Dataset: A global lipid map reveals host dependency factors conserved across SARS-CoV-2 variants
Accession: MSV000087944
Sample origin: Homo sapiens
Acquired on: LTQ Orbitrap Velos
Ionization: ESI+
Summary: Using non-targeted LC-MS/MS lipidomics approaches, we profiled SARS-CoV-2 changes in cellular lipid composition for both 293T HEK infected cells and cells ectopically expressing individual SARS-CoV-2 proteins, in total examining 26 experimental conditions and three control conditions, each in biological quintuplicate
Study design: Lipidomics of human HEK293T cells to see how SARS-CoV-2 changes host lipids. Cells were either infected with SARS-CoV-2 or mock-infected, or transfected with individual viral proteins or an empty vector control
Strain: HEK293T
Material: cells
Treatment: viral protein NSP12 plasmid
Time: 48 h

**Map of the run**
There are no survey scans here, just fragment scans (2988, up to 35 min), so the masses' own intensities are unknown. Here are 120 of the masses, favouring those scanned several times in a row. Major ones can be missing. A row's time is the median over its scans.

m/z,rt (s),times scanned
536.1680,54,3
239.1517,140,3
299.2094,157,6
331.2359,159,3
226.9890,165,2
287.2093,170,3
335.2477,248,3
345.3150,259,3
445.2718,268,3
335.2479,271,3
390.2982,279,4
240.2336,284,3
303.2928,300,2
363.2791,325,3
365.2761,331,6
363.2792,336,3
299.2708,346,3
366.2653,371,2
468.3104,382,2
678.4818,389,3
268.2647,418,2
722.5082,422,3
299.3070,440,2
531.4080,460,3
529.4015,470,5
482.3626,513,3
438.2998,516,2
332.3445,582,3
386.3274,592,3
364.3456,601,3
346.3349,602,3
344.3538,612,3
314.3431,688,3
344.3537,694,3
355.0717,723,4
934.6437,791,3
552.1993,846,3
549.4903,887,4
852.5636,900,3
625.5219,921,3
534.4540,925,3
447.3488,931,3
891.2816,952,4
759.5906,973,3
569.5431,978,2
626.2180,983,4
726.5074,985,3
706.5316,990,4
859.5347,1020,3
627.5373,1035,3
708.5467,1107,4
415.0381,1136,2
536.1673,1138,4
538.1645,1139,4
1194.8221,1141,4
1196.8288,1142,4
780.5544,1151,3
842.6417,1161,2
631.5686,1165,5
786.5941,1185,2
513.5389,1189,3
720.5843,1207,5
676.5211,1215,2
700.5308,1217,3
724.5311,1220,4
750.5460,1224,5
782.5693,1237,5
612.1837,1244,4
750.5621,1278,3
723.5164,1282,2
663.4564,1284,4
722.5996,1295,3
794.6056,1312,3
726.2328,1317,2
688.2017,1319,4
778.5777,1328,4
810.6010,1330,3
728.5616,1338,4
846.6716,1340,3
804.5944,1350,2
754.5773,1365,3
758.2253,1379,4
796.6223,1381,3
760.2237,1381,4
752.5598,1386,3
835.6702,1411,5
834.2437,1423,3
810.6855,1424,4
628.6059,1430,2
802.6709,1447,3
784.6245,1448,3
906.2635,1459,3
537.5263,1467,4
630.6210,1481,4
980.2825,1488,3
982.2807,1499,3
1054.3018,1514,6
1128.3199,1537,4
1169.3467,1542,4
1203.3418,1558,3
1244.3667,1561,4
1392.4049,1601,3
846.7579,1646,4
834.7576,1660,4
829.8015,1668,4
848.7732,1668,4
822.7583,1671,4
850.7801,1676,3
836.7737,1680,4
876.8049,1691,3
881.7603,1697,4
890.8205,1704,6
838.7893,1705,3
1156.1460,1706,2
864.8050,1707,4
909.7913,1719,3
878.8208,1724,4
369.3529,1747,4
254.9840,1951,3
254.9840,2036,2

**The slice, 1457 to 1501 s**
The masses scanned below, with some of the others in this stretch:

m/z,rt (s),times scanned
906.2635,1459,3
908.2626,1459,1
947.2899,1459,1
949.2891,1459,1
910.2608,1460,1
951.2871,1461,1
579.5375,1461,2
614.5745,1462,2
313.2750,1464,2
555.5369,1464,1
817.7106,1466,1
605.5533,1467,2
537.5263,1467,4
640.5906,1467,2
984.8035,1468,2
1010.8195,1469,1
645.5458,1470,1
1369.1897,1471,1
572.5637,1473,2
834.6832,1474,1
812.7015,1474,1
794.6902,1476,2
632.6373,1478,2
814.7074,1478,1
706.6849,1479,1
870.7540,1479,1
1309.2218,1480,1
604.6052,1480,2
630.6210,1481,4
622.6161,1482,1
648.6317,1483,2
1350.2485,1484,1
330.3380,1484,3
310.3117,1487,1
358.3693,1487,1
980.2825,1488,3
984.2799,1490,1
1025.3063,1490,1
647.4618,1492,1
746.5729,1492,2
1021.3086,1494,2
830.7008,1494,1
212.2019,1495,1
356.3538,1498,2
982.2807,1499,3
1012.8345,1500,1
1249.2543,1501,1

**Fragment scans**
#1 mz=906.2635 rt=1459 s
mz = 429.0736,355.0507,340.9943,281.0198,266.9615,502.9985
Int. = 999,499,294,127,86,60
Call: Reads as siloxane background ion. A better scan would help confirm this.

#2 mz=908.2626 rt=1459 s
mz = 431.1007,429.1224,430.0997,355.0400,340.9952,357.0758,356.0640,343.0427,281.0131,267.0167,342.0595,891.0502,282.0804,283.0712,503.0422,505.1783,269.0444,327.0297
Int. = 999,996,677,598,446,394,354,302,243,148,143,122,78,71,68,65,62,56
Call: Reads as siloxane background ion. A better scan would help confirm this.

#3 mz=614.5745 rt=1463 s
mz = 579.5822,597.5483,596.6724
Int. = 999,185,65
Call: Reads as inorganic or metal-containing ion.

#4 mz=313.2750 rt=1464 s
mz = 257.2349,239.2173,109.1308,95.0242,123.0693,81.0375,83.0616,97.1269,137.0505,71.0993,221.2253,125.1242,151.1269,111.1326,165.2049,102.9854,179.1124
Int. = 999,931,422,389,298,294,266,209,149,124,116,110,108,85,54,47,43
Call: Tentative composition C19H37O3+. A better scan would help confirm this. Some main peaks are unassigned, so the spectrum may be mixed.

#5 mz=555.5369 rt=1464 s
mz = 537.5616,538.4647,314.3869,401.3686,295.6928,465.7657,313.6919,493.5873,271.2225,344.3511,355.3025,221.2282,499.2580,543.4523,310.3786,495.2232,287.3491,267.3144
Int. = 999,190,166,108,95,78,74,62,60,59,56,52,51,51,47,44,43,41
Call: Tentative composition C35H71O4+. Another ion of the same compound would help confirm this. Some main peaks are unassigned, so the spectrum may be mixed.

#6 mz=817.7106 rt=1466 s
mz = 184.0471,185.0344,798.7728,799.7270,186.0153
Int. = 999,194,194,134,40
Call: Tentative composition C47H96N2O6P+. The selected precursor is its M+2 isotope peak.

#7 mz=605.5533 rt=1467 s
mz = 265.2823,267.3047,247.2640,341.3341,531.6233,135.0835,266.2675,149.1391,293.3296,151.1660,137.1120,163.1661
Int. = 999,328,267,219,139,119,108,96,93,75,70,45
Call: Tentative composition C39H73O4+. Some main peaks are unassigned, so the spectrum may be mixed.

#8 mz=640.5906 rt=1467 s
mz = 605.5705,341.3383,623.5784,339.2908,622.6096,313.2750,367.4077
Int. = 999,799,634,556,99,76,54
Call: Tentative composition C39H78NO5+.

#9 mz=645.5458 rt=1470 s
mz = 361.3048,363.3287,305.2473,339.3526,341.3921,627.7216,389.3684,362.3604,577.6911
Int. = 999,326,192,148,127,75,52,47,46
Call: Tentative composition C39H74NaO5+. Another ion of the same compound would help confirm this.

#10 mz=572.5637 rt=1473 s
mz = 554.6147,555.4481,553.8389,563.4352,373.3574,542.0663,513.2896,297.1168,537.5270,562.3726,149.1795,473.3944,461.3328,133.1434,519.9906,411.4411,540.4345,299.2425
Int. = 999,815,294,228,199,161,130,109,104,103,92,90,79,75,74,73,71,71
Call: Tentative composition C35H74NO4+. A better scan would help confirm this.

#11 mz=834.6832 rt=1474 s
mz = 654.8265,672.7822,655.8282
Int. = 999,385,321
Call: Ion formula C48H93NNaO8+; adduct and structure open. Another ion of the same compound would help confirm this.

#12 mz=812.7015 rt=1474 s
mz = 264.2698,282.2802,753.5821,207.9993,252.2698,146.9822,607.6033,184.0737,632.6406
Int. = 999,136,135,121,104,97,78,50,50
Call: HexCer 18:1;O2/24:0, C48H93NO8, [M+H]+; hexosylceramide by its class-specific fragments.
Peaks:
  607.6033: C40H79O3+
  282.2802: C18H36NO+
  264.2698: C18H34N+
  252.2698: C17H34N+

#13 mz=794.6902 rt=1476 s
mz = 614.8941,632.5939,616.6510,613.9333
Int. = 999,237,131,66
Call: Tentative composition C48H92NO7+. Some main peaks are unassigned, so the spectrum may be mixed.

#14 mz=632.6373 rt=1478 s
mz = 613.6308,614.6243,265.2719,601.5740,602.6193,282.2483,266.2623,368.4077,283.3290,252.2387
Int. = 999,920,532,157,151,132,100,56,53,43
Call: Tentative composition C42H82NO2+. A better scan would help confirm this. Some main peaks are unassigned, so the spectrum may be mixed.

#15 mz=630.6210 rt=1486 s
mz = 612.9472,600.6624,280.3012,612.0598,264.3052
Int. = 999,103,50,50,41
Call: Reads as inorganic or metal-containing ion.

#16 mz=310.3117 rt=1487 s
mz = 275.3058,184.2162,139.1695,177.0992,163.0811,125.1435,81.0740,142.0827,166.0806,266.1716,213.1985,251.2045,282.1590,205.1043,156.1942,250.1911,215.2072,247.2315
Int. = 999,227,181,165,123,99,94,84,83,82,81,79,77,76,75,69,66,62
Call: Tentative composition C20H40NO+. Some main peaks are unassigned, so the spectrum may be mixed.

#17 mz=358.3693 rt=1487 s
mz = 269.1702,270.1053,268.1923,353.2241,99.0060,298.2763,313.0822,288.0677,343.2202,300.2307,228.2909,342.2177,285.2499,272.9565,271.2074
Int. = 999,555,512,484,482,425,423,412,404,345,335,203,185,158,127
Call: Tentative composition C22H48NO2+.

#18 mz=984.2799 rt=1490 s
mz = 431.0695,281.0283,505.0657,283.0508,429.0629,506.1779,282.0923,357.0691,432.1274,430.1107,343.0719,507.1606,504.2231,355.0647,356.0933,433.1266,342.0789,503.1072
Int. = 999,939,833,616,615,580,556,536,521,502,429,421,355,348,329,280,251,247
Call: Reads as siloxane background ion. A better scan would help confirm this.

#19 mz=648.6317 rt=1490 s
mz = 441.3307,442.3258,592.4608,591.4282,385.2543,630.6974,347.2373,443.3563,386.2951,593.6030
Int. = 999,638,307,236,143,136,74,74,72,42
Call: Ion formula C42H82NO3+; adduct and structure open. A better scan would help confirm this. Some main peaks are unassigned, so the spectrum may be mixed.

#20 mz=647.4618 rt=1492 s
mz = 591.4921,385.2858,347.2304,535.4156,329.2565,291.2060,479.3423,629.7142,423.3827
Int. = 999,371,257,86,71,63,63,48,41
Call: Ion formula C42H64O3P+; adduct and structure open. A better scan would help confirm this. Some main peaks are unassigned, so the spectrum may be mixed.

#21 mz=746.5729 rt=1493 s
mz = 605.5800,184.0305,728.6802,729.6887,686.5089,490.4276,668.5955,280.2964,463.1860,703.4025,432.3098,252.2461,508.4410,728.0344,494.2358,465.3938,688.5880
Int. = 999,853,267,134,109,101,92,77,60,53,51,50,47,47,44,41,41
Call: Tentatively the lipid PE 36:1 (C41H80NO8P, [M+H]+).

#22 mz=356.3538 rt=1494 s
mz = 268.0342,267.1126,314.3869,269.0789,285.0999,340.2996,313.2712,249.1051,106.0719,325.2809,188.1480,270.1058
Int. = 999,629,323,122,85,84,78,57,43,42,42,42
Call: Tentative composition C22H46NO2+. Some main peaks are unassigned, so the spectrum may be mixed.

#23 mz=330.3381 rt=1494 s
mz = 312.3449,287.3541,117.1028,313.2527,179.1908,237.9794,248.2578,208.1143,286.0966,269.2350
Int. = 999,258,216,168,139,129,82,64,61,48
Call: Ion formula C20H44NO2+; adduct and structure open. Some main peaks are unassigned, so the spectrum may be mixed.

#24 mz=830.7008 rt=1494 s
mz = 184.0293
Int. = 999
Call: Tentative composition C48H97NO7P+. A better scan would help confirm this.
Peaks:
  184.0293: C8H9O3P+•

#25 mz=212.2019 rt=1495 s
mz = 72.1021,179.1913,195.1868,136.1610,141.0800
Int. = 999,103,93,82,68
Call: Tentative composition C13H26NO+. Some main peaks are unassigned, so the spectrum may be mixed.

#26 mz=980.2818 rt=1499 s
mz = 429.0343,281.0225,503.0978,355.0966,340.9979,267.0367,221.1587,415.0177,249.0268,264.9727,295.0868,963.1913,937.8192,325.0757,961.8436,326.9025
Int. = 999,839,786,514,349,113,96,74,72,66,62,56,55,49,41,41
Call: Reads as siloxane background ion. A better scan would help confirm this.

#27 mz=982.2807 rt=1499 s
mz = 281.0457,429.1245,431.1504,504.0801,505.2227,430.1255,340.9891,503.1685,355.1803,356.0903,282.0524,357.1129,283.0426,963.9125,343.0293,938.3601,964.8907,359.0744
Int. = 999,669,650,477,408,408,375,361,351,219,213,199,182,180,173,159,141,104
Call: Reads as siloxane background ion. A better scan would help confirm this.

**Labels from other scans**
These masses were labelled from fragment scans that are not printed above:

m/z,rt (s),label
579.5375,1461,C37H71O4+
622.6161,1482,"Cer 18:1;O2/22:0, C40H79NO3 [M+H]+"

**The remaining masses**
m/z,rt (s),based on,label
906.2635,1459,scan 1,probably a siloxane background ion
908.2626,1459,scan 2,probably a siloxane background ion
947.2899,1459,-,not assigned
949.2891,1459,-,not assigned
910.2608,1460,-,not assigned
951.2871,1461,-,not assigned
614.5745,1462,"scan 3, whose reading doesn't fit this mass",not assigned
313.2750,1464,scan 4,tentatively C19H37O3+ (the spectrum may be mixed)
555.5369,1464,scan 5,tentatively C35H71O4+ (the spectrum may be mixed)
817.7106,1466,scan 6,perhaps an isotope peak of C47H96N2O6P+
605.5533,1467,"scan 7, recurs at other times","tentatively C39H73O4+ (the spectrum may be mixed) (perhaps background, or a peak's tail)"
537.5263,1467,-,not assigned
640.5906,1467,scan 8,tentatively C39H78NO5+
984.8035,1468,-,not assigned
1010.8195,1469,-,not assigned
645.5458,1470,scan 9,tentatively C39H74NaO5+
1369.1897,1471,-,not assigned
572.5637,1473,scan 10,tentatively C35H74NO4+
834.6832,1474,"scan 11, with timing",probably [M+Na]+ of the molecule that gives 812.7015 (HexCer 18:1;O2/24:0)
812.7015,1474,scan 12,"HexCer 18:1;O2/24:0, C48H93NO8 [M+H]+"
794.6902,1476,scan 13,tentatively C48H92NO7+ (the spectrum may be mixed)
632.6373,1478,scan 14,tentatively C42H82NO2+ (the spectrum may be mixed)
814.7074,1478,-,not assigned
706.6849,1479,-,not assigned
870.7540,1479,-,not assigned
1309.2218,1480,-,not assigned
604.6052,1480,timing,probably [M+H-H2O]+ of the molecule that gives 622.6161 (Cer 18:1;O2/22:0)
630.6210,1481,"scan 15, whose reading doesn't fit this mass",not assigned
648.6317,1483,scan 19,probably C42H82NO3+ (the spectrum may be mixed)
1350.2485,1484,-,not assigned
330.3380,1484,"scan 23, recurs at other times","probably C20H44NO2+ (the spectrum may be mixed) (perhaps background, or a peak's tail)"
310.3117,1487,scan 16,tentatively C20H40NO+ (the spectrum may be mixed)
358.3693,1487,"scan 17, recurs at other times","tentatively C22H48NO2+ (perhaps background, or a peak's tail)"
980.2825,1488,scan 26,probably a siloxane background ion
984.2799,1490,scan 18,probably a siloxane background ion
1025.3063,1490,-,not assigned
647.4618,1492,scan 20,probably C42H64O3P+ (the spectrum may be mixed)
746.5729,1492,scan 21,"tentatively PE 36:1, C41H80NO8P [M+H]+"
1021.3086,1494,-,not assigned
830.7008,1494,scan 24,tentatively C48H97NO7P+
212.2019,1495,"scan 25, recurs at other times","tentatively C13H26NO+ (the spectrum may be mixed) (perhaps background, or a peak's tail)"
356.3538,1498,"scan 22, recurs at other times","tentatively C22H46NO2+ (the spectrum may be mixed) (perhaps background, or a peak's tail)"
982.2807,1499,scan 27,probably a siloxane background ion
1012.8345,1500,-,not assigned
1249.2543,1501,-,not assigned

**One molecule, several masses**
- At 1474 s, 2 masses probably come from one molecule, HexCer 18:1;O2/24:0 (C48H93NO8): 812.7015 [M+H]+ and 834.6832 [M+Na]+.
- At 1482 s, 2 masses probably come from one molecule, Cer 18:1;O2/22:0 (C40H79NO3): 622.6161 [M+H]+ and 604.6052 [M+H-H2O]+.